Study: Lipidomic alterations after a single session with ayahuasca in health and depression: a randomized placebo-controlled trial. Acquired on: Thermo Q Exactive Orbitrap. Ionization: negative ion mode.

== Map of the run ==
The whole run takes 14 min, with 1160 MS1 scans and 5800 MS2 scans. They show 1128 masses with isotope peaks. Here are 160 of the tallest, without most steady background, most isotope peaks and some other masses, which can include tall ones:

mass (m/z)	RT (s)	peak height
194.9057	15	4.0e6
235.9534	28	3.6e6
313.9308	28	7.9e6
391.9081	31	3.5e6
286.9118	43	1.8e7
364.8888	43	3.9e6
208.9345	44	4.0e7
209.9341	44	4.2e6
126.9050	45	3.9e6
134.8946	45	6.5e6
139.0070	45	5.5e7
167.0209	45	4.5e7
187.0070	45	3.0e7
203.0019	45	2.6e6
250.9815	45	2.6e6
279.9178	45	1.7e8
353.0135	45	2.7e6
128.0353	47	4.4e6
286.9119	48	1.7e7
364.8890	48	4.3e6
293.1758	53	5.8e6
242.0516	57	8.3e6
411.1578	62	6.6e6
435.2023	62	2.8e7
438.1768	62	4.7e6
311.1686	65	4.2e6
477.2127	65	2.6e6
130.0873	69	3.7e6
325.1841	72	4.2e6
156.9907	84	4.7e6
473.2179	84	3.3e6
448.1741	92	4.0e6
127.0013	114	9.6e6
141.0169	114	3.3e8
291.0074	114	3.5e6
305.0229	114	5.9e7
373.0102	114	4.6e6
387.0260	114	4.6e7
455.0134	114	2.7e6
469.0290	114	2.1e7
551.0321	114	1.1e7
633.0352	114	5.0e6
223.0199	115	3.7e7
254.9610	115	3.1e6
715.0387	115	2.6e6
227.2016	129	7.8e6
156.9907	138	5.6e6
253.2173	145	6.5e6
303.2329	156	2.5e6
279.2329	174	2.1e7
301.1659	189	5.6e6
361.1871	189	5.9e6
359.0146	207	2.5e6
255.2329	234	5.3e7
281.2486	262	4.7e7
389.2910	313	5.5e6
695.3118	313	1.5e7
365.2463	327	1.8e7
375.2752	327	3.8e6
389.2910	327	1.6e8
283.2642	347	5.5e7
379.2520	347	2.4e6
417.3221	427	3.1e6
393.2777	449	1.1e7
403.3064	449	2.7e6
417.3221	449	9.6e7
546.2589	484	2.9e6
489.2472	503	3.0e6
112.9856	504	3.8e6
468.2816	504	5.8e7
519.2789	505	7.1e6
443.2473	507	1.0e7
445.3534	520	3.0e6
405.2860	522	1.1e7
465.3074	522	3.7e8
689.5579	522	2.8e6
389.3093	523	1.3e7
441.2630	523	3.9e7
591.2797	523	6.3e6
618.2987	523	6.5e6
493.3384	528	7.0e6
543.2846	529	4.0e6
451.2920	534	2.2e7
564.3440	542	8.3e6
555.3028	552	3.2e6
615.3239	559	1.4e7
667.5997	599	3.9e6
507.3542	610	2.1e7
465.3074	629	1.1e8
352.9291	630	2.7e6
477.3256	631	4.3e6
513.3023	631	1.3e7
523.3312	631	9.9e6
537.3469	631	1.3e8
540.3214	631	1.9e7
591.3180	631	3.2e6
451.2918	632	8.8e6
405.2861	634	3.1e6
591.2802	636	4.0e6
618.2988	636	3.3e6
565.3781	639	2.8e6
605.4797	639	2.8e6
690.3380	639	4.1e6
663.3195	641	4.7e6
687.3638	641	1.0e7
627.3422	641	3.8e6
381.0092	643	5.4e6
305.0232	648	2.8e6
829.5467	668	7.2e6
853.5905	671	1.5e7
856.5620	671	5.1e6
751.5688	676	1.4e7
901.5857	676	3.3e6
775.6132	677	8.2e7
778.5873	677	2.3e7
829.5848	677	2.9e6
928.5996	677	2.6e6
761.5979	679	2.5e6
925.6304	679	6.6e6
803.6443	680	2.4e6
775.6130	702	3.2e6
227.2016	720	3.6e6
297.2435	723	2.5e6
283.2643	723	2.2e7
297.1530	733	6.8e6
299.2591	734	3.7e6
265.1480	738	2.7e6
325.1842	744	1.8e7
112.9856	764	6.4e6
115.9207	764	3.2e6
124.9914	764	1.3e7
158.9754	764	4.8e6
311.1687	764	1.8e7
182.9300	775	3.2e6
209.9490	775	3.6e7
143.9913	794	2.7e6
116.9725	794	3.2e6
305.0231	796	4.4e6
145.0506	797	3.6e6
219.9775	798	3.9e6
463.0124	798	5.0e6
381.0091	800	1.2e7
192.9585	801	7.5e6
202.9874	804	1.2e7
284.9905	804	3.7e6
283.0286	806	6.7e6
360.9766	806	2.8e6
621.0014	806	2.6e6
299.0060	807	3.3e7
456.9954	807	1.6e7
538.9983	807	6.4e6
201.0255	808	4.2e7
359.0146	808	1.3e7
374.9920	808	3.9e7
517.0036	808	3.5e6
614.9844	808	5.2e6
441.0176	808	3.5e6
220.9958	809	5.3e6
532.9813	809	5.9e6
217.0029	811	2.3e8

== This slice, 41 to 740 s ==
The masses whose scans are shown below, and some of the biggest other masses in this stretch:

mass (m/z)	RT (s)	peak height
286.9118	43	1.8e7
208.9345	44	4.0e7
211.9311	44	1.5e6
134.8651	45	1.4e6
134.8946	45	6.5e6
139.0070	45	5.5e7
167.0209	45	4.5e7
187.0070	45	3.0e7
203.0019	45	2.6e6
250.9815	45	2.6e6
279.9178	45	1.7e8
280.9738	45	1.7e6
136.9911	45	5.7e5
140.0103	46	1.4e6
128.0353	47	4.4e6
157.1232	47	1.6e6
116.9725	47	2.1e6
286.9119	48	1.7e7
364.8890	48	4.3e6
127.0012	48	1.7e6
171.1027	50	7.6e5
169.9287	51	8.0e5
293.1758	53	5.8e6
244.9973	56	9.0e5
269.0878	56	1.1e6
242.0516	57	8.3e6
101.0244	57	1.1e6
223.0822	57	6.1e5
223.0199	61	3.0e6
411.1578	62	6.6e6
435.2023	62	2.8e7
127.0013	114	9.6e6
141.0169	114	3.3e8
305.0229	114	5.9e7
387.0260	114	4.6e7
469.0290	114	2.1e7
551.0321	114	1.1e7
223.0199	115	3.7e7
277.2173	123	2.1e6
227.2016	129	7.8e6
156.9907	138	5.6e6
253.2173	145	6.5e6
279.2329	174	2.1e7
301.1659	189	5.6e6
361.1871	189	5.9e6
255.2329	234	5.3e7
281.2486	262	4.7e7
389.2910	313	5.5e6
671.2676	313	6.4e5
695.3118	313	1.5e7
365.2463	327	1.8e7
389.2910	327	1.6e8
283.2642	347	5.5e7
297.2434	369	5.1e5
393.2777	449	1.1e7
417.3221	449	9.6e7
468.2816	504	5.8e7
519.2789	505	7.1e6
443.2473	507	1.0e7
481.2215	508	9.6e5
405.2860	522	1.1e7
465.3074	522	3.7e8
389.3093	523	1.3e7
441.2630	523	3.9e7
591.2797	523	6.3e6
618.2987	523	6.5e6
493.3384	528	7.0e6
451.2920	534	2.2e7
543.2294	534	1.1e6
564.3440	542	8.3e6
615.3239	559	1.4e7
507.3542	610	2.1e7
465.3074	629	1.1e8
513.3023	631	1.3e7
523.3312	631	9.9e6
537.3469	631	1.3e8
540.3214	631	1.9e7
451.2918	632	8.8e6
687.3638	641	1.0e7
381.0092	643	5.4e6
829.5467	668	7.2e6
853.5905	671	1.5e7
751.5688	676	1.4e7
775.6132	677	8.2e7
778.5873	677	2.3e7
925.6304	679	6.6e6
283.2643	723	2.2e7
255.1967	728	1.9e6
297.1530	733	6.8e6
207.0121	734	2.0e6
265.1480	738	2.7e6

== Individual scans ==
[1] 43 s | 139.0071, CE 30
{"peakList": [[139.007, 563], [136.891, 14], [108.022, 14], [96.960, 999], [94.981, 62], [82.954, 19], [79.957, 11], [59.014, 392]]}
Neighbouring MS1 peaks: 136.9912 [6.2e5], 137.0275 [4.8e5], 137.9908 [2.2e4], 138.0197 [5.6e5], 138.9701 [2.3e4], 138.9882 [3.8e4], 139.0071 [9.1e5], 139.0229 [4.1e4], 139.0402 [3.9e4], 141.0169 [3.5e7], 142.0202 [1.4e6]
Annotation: Composition C3H7O4S-; not identified further.
Assigned peaks: 139.007: C3H7O4S- (precursor); 96.960: HO4S- (C3H6 lost); 94.981: CH3O3S- (C2H4O lost); 59.014: C2H3O2- (CH4O2S lost)

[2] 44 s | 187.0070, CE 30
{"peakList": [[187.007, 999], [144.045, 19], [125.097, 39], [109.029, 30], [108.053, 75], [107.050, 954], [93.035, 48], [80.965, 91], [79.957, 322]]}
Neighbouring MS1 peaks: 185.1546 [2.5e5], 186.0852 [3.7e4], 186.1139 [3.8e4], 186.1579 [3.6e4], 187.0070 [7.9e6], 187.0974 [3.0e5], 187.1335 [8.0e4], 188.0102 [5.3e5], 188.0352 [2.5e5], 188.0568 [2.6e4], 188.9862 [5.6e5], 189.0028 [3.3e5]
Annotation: Composition C7H7O4S-; not identified further. Class: Organic sulfuric acids and derivatives.
Assigned peaks: 187.007: C7H7O4S- (precursor); 107.050: C7H7O- (SO3 lost); 93.035: C6H5O- (CH2O3S lost); 80.965: HO3S-

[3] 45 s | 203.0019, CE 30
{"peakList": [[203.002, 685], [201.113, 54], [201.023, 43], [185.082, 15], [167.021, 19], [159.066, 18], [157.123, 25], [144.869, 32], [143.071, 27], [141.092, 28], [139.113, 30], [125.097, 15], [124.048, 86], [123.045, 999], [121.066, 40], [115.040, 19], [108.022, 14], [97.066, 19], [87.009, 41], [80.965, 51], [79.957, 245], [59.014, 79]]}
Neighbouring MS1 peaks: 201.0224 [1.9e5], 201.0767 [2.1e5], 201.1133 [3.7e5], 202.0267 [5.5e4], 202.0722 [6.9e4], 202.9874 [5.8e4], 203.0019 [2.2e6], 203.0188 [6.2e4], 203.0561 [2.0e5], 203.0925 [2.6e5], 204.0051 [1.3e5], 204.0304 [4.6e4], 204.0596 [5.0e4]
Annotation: Composition C7H7O5S-; not identified further. Class: Organic sulfuric acids and derivatives.
Assigned peaks: 203.002: C7H7O5S- (precursor); 123.045: C7H7O2- (SO3 lost); 87.009: C3H3O3-; 80.965: HO3S-; 59.014: C2H3O2-

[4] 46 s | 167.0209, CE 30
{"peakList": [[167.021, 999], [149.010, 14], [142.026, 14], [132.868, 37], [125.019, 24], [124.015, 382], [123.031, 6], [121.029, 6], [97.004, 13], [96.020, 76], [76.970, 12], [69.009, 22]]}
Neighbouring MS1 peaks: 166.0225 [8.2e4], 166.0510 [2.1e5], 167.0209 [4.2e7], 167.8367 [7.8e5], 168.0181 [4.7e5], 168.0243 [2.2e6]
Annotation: [M-H]-, C5H4N4O3, O=c1[nH]c(=O)c2[nH]c(=O)[nH]c2[nH]1, Uric acid [level 2]. (Organoheterocyclic compounds / Imidazopyrimidines).
Assigned peaks: 167.021: C5H3N4O3- (precursor); 124.015: C4H2N3O2- (HNCO lost); 123.031: C4H3N4O- (CO2 lost); 97.004: C3HN2O2- (C2H2N2O lost); 96.020: C3H2N3O- (C2HNO2 lost); 69.009: C2HN2O- (C3H2N2O2 lost)

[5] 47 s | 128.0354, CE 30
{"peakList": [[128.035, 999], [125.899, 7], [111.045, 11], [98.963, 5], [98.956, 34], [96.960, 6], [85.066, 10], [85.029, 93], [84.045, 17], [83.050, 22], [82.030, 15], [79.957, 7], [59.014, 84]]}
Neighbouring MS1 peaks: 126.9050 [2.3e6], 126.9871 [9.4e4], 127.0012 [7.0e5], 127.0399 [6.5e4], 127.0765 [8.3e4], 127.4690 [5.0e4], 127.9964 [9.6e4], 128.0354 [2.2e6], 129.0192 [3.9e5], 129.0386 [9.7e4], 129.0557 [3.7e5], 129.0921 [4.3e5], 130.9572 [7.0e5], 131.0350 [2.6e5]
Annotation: Composition C5H6NO3-; not identified further.
Assigned peaks: 128.035: C5H6NO3- (precursor); 85.029: C4H5O2- (HNCO lost); 84.045: C4H6NO- (CO2 lost); 82.030: C4H4NO- (CH2O2 lost); 59.014: C2H3O2- (C3H3NO lost)

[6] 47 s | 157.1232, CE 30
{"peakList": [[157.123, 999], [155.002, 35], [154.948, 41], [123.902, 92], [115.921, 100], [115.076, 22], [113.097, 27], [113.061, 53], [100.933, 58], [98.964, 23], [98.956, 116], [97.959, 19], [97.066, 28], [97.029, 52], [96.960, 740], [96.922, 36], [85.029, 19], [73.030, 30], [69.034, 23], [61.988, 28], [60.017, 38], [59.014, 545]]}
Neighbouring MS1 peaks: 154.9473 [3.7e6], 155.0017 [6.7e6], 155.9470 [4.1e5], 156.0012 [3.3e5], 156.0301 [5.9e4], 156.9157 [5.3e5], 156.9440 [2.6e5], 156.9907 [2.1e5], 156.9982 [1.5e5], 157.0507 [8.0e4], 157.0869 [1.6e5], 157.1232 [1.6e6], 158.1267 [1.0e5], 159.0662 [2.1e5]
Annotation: Best ion formula, uncertain: C9H17O2-.

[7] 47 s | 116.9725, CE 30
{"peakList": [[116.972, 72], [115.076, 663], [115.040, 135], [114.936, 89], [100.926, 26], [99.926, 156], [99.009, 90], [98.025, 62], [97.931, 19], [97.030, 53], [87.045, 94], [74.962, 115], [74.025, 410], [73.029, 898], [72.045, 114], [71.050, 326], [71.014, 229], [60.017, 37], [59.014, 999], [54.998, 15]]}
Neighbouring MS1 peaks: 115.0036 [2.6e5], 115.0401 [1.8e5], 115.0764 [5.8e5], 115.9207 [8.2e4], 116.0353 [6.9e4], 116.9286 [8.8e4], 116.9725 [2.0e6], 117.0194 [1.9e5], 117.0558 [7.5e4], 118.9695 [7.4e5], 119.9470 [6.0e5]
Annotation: Neutral losses: C2H2O to 74.962. Formula: undetermined. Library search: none.

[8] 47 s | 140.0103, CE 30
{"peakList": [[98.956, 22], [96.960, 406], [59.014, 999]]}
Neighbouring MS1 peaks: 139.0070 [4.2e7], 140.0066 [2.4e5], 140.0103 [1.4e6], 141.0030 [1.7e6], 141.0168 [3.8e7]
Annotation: Likely formula C3H8O4S ([M-H]-, ion C3H7O4S-). The selected precursor is its M+1 isotope peak.

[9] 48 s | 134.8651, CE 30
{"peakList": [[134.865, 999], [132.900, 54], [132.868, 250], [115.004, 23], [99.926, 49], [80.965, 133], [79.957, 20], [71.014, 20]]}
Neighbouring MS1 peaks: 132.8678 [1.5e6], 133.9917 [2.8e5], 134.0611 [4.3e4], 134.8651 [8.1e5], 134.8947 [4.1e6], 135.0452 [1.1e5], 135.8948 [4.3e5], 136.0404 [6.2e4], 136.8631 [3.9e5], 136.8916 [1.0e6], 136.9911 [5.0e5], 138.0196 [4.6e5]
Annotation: Reads as inorganic or metal-containing ion. This scan alone may not settle the call. The spectrum may be mixed.

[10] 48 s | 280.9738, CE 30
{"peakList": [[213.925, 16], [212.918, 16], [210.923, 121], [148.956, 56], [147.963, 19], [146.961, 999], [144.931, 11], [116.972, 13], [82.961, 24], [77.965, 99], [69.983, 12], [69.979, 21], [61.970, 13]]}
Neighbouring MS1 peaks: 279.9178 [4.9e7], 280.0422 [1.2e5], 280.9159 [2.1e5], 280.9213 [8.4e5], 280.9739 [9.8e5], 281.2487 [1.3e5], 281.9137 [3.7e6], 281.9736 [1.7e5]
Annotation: Reads as inorganic or metal-containing ion. The spectrum may be mixed.

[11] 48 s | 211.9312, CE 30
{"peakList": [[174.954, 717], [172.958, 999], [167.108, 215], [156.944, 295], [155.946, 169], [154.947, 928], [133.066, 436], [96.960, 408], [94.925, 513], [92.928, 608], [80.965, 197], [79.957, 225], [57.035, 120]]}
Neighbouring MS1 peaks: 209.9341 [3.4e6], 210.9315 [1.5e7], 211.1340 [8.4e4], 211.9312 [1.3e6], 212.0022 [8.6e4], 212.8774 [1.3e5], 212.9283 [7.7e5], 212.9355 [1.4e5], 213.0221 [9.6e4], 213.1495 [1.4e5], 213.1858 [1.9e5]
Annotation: Reads as inorganic or metal-containing ion.

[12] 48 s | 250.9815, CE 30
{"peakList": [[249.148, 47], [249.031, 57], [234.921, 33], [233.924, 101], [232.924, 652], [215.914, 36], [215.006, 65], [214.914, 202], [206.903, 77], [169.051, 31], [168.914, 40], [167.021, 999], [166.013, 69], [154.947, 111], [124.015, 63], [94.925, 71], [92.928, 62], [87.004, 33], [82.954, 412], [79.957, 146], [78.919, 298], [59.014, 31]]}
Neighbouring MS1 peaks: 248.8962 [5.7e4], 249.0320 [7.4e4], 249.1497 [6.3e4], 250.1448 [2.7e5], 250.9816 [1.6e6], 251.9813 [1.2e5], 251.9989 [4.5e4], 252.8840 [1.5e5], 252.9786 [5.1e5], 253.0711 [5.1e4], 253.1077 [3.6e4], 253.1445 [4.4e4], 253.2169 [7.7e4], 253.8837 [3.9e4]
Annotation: Reads as inorganic or metal-containing ion.

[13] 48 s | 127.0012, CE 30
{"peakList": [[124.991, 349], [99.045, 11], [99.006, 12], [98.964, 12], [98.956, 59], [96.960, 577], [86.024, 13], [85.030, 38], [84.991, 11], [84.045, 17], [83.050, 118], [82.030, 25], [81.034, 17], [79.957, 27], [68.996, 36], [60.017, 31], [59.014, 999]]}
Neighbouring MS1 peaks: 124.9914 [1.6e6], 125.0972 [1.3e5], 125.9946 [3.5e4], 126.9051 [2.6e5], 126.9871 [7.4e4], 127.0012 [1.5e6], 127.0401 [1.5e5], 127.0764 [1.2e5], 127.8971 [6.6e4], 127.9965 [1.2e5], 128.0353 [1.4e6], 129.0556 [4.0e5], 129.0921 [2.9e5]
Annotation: Low-mass fragments fit 59.014 C2H3O2-. Formula: undetermined. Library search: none.

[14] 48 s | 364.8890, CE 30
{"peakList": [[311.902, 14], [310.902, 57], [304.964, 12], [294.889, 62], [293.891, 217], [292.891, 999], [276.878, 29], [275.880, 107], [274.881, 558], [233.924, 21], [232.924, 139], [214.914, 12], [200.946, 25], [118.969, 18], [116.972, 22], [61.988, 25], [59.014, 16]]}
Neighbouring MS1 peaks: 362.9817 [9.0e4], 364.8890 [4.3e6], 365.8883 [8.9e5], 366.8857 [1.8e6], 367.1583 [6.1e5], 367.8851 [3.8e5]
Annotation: Reads as inorganic or metal-containing ion.

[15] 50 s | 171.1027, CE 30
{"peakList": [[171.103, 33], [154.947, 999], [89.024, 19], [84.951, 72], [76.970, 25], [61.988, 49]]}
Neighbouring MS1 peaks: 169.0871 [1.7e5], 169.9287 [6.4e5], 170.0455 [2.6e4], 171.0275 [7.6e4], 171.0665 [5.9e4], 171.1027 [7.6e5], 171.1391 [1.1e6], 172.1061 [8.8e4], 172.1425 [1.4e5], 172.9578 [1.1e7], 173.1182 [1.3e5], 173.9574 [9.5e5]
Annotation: Best ion formula, uncertain: C9H15O3-. Much of the strong signal is not assigned to this ion. The spectrum may be mixed.

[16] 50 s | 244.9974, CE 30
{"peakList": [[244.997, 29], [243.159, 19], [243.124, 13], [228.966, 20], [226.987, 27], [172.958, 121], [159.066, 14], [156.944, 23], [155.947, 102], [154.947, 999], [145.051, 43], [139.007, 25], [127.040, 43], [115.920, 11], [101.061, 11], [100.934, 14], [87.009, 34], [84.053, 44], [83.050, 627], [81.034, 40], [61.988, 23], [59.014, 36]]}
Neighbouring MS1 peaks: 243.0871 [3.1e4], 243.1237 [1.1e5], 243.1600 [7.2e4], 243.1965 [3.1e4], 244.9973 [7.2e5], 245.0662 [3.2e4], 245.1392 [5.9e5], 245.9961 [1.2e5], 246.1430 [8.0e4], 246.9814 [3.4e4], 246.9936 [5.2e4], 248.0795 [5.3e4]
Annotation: Reads as inorganic or metal-containing ion. This scan alone may not settle the call.

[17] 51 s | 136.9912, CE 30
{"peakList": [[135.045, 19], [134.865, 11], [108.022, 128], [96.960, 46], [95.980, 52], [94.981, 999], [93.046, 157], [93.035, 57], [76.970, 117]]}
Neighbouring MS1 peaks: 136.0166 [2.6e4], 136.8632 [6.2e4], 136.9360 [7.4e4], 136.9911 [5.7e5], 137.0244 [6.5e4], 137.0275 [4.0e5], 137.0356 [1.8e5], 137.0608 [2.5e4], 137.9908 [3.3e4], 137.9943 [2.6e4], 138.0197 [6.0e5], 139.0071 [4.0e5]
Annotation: Reads as inorganic or metal-containing ion. The spectrum may be mixed.

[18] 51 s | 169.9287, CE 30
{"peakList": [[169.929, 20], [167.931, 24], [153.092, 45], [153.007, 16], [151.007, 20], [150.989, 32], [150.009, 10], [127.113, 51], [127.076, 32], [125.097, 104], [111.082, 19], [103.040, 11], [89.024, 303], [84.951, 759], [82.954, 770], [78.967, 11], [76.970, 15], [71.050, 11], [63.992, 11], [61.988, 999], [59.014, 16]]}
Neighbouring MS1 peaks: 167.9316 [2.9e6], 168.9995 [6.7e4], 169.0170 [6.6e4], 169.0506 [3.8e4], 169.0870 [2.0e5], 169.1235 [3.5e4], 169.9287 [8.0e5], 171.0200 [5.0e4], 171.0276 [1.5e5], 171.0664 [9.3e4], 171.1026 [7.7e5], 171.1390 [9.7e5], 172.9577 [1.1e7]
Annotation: Formula: undetermined. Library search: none.

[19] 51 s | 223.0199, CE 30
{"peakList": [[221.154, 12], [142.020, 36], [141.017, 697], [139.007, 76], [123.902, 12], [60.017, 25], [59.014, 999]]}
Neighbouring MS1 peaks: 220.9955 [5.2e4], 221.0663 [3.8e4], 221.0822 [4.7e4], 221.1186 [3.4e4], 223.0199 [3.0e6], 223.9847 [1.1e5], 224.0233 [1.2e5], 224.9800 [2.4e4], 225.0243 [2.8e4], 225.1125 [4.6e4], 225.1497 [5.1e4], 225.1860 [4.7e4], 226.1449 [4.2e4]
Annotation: Reads as salt cluster ion (C6H9O6Na2-).

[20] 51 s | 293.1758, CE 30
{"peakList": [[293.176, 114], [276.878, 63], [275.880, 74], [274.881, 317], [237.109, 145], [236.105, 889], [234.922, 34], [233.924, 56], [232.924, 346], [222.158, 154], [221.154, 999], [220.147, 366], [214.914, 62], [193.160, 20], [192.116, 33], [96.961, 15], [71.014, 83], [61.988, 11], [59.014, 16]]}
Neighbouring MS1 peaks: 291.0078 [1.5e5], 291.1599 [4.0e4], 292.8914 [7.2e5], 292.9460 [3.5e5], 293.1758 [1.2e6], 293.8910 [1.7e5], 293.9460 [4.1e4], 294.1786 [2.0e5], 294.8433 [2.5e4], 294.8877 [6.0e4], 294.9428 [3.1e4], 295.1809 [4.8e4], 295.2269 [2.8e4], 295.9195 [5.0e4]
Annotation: Formula candidates: C17H25O4- 0.80. If C17H25O4-: fragment formulas: 221.154 C14H21O2-, 71.014 C3H3O2-. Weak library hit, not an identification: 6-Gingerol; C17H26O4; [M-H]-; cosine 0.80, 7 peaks. The spectrum may be mixed.

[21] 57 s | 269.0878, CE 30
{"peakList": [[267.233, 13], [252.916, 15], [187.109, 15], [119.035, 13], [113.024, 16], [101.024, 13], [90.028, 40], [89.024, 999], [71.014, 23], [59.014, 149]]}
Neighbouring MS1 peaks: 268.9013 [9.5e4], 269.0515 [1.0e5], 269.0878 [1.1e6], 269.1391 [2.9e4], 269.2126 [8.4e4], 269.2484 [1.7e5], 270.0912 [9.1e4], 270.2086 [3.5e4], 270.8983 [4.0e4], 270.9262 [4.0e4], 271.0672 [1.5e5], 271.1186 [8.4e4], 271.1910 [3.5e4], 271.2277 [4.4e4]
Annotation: Composition C9H17O9-; not identified further.
Assigned peaks: 89.024: C3H5O3-; 59.014: C2H3O2-

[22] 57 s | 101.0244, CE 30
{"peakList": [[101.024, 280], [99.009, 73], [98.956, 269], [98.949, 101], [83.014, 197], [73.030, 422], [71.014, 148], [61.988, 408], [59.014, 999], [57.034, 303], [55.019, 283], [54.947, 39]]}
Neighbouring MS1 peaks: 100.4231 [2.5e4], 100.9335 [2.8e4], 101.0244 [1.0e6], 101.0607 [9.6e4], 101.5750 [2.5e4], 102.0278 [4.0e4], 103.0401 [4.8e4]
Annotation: Composition C4H5O3-; not identified further.
Assigned peaks: 101.024: C4H5O3- (precursor); 83.014: C4H3O2- (H2O lost); 73.030: C3H5O2- (CO lost); 71.014: C3H3O2- (CH2O lost); 59.014: C2H3O2- (C2H2O lost); 57.034: C3H5O- (CO2 lost); 55.019: C3H3O- (CH2O2 lost)

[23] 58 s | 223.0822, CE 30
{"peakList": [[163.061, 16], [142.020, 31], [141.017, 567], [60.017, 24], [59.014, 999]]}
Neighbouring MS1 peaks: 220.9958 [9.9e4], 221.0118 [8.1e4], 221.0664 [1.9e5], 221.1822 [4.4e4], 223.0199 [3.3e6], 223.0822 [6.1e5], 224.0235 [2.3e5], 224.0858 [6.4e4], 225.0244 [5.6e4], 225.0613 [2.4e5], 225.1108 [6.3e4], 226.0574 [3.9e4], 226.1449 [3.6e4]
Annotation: Composition C8H15O7-; not identified further.
Candidates, with the chance of each: Rhamnose, CC1OC(O)C(O)C(O)C1O as [M+CH3COO]-, p=0.16; Mannitol 1-acetate, CC(=O)OCC(O)C(O)C(O)C(O)CO as [M-H]-, p=0.04; 1,5-anhydro-glucitol, OCC1OCC(O)C(O)C1O as [M+CH3COO]-, p=0.03; something else, p=0.77
Assigned peaks: 59.014: C2H3O2-

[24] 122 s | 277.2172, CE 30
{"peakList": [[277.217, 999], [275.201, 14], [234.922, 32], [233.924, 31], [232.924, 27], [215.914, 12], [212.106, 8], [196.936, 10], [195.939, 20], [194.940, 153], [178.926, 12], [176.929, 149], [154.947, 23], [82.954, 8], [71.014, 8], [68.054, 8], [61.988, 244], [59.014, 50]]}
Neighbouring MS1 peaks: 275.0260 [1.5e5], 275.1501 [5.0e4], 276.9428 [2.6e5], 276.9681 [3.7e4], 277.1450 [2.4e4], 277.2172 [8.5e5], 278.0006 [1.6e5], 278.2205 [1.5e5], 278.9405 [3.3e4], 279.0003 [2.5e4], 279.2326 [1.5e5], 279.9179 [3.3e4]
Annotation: Best ion formula, uncertain: C18H29O2-. This spectrum alone may not be enough to confirm it.

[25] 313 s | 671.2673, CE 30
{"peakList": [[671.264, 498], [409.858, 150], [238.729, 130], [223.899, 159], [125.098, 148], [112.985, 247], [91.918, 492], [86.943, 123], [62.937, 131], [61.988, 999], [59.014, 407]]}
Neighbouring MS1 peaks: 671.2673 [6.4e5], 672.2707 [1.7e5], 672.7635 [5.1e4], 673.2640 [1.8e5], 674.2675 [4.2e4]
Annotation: Low-mass fragments fit 125.098 C8H13O-, 59.014 C2H3O2-. Formula: undetermined. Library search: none.

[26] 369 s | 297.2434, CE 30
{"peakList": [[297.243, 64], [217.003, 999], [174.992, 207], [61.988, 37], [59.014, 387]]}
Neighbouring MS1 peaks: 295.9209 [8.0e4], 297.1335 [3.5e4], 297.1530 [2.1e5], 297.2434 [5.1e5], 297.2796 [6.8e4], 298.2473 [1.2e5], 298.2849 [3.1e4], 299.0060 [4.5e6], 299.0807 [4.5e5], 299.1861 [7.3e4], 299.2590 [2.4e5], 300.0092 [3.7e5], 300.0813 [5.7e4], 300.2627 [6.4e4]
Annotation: Best ion formula, uncertain: C18H33O3-. Another ion of the same compound would help confirm this. Much of the strong signal is not assigned to this ion.

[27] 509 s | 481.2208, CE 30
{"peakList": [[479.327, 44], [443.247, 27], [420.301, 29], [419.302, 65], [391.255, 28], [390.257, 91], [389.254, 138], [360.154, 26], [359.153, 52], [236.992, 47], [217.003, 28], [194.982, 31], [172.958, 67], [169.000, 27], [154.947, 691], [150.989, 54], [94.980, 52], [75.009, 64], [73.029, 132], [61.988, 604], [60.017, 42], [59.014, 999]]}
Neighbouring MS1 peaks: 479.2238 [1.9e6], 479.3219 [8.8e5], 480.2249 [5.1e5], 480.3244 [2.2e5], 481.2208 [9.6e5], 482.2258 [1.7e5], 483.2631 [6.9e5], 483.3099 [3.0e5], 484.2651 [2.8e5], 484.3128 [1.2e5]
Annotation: Low-mass fragments fit 75.009 C2H3O3-, 73.029 C3H5O2-, 59.014 C2H3O2-. Formula: undetermined. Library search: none.

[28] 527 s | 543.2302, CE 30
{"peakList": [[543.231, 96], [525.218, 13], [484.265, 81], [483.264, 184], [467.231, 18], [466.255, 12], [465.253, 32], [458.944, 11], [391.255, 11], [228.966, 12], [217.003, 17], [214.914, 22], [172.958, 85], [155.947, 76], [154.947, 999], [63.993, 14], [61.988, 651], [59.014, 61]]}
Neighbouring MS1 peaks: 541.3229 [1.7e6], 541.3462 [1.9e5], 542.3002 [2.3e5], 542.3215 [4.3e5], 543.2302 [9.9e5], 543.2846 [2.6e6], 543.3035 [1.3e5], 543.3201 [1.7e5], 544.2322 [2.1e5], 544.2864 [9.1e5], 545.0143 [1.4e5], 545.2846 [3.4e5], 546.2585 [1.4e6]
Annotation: Low-mass fragments fit 59.014 C2H3O2-. Formula candidates: C25H40N2O7PS- 0.10. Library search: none. The spectrum may be mixed.

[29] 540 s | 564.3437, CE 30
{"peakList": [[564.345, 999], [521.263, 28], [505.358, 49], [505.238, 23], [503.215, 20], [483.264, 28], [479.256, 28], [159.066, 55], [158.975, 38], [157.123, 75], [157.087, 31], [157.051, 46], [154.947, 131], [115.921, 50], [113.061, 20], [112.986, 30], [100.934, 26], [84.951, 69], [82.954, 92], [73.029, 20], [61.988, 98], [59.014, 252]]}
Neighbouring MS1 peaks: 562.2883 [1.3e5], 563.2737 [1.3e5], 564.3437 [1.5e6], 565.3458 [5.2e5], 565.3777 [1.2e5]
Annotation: Low-mass fragments fit 159.066 C7H11O4-, 157.123 C9H17O2-, 157.087 C8H13O3-, 157.051 C7H9O4-, 113.061 C6H9O2-, 73.029 C3H5O2-, 59.014 C2H3O2-. Formula: undetermined. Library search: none.

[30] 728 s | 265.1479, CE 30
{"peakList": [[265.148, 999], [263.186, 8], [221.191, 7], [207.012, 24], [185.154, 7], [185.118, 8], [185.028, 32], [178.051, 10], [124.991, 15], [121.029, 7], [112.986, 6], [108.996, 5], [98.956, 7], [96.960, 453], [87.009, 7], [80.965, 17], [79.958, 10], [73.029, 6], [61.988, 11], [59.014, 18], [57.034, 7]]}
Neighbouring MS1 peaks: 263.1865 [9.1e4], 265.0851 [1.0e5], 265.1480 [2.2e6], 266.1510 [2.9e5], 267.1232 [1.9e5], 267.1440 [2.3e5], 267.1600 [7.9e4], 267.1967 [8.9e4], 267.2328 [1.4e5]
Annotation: [M-H]- of C12H26O4S; a weak lead is Dodecyl sulfate, CCCCCCCCCCCCOS(=O)(=O)O or something close to it. Class: Organic sulfuric acids and derivatives.
Assigned peaks: 265.148: C12H25O4S- (precursor); 96.960: HO4S-

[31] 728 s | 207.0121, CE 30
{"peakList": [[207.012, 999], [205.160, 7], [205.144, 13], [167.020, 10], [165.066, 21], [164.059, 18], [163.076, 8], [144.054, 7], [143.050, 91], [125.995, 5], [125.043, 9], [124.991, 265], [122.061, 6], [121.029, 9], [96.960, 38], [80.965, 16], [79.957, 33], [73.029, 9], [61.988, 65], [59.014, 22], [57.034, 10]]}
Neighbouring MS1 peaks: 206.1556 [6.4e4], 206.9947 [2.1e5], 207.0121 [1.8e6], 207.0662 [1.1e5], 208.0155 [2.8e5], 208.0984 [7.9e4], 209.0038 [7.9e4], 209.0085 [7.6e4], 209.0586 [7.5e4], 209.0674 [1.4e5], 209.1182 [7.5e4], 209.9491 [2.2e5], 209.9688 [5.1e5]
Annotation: Composition C10H7O3S-; not identified further.

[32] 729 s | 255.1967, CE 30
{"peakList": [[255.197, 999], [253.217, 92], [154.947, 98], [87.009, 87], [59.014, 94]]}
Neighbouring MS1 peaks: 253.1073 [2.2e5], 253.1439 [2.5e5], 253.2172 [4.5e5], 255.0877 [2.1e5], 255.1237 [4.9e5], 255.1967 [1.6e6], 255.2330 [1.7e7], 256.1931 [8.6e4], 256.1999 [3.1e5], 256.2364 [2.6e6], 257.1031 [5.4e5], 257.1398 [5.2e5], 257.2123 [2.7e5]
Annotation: Best ion formula, uncertain: C15H27O3-. This scan alone may not settle the call. The spectrum may be mixed.

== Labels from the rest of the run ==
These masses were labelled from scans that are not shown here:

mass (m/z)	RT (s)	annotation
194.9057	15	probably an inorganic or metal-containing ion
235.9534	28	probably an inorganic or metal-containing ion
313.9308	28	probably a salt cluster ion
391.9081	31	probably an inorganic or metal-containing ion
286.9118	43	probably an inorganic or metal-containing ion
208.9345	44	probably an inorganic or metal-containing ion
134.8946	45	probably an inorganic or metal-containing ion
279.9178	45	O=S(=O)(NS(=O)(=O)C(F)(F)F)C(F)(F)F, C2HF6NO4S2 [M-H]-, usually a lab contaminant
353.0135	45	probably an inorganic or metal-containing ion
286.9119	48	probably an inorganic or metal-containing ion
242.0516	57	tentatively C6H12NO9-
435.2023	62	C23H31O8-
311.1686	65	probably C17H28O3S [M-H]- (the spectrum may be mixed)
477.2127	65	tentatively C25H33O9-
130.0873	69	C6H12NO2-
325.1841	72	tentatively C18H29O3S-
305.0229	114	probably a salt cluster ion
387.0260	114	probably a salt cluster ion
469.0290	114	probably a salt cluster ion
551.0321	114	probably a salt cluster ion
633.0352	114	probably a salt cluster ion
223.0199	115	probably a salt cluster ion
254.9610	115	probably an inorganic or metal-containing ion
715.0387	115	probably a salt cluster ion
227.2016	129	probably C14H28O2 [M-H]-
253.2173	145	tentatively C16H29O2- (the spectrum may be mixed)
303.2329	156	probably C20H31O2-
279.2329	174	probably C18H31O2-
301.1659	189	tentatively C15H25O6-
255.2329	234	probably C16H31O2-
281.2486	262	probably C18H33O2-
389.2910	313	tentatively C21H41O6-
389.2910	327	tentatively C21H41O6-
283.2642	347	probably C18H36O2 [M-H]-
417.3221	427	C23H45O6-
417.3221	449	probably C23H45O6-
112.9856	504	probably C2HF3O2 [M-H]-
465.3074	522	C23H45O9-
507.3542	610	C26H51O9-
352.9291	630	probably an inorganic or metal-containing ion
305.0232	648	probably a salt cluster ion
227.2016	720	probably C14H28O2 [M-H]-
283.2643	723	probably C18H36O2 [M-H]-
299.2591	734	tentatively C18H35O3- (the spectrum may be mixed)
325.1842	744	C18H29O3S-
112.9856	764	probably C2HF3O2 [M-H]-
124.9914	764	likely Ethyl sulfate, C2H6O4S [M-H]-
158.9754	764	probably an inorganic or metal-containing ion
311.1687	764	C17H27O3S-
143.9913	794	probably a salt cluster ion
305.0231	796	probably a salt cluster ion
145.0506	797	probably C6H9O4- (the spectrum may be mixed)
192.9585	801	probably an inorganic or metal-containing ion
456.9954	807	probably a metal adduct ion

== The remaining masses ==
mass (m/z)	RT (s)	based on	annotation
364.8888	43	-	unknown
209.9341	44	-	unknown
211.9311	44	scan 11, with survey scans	probably an isotope peak of 209.9341
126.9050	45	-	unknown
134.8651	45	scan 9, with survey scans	probably an isotope peak of 132.8678
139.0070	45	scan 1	C3H7O4S-
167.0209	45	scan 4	putatively Uric acid, C5H4N4O3 [M-H]-
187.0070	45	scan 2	C7H7O4S-
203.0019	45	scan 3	C7H7O5S-
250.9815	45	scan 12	probably an inorganic or metal-containing ion
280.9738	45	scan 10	probably an inorganic or metal-containing ion
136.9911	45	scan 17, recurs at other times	probably an inorganic or metal-containing ion (perhaps background, or a peak's tail)
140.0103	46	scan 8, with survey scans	probably an isotope peak of 139.0070
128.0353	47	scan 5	C5H6NO3-
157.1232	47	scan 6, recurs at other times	tentatively C9H17O2- (perhaps background, or a peak's tail)
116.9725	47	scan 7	unknown
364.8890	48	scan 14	probably an inorganic or metal-containing ion
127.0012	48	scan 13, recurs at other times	unknown (perhaps background, or a peak's tail)
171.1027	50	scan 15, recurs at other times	tentatively C9H15O3- (the spectrum may be mixed) (perhaps background, or a peak's tail)
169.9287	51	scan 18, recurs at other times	unknown (perhaps background, or a peak's tail)
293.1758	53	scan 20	unknown
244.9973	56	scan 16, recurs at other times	probably an inorganic or metal-containing ion (perhaps background, or a peak's tail)
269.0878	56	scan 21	C9H17O9-
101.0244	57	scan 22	C4H5O3-
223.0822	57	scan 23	C8H15O7-
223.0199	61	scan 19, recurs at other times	probably a salt cluster ion (perhaps background, or a peak's tail)
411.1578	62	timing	probably [M+Cl]- of the molecule that gives 435.2023 (C21H28O6)
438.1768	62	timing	probably [M+NO3]- of the molecule that gives 435.2023 (C21H28O6)
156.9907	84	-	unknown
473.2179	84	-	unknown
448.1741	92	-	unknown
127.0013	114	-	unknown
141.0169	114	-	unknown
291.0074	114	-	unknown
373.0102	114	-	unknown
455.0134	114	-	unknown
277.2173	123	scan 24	tentatively C18H29O2-
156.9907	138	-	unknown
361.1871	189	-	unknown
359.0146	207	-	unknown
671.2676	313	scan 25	unknown
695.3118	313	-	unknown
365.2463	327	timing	probably [M+Cl]- of the molecule that gives 389.2910 (tentatively C19H38O4)
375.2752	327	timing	probably [M+HCOO]- of the molecule that gives 389.2910 (tentatively C19H38O4)
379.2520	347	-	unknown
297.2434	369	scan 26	tentatively C18H33O3- (the spectrum may be mixed)
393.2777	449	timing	probably [M+Cl]- of the molecule that gives 417.3221 (C21H42O4)
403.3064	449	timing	probably [M+HCOO]- of the molecule that gives 417.3221 (C21H42O4)
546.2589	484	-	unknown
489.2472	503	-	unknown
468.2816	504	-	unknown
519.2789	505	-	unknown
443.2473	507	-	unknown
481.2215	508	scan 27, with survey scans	probably an isotope peak of 479.2240
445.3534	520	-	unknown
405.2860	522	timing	probably [M-H]- of the molecule that gives 465.3074 (C21H42O7)
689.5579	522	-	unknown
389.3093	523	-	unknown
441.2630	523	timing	probably [M+Cl]- of the molecule that gives 465.3074 (C21H42O7)
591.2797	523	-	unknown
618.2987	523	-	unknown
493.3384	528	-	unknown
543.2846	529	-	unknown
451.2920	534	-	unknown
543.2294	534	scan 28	unknown
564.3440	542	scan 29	unknown
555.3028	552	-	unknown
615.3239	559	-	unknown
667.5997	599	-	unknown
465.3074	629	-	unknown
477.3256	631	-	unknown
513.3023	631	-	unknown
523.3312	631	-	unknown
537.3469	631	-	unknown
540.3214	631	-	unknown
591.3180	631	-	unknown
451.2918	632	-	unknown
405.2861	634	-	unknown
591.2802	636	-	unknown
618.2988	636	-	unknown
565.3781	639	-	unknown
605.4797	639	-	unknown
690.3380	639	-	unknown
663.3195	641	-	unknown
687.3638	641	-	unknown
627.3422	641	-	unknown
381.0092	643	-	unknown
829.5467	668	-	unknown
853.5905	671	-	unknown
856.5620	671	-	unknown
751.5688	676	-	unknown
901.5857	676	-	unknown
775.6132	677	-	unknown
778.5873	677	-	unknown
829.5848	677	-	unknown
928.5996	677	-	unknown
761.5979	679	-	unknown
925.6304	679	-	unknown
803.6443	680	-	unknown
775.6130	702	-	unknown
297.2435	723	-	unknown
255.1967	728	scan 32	tentatively C15H27O3- (the spectrum may be mixed)
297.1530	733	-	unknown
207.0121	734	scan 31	probably C10H7O3S-
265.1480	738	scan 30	tentatively Dodecyl sulfate or an isomer, C12H26O4S [M-H]-, usually a lab contaminant
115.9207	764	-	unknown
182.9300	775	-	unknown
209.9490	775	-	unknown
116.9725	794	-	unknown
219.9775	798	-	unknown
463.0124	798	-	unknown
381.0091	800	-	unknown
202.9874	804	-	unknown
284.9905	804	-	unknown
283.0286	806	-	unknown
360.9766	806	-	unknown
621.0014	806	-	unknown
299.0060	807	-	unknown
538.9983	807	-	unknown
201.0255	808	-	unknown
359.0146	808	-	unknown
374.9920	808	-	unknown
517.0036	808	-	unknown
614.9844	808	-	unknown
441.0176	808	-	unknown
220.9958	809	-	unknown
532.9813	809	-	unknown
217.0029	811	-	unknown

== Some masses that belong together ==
- At 62 s, 3 masses probably come from one molecule, C21H28O6: 435.2023 [M+CH3COO]-, 411.1578 [M+Cl]- and 438.1768 [M+NO3]-.
- At 327 s, 3 masses probably come from one molecule, C19H38O4: 389.2910 [M+CH3COO]-, 375.2752 [M+HCOO]- and 365.2463 [M+Cl]-.
- At 449 s, 3 masses probably come from one molecule, C21H42O4: 417.3221 [M+CH3COO]-, 403.3064 [M+HCOO]- and 393.2777 [M+Cl]-.
- At 522 s, 3 masses probably come from one molecule, C21H42O7: 465.3074 [M+CH3COO]-, 405.2860 [M-H]- and 441.2630 [M+Cl]-.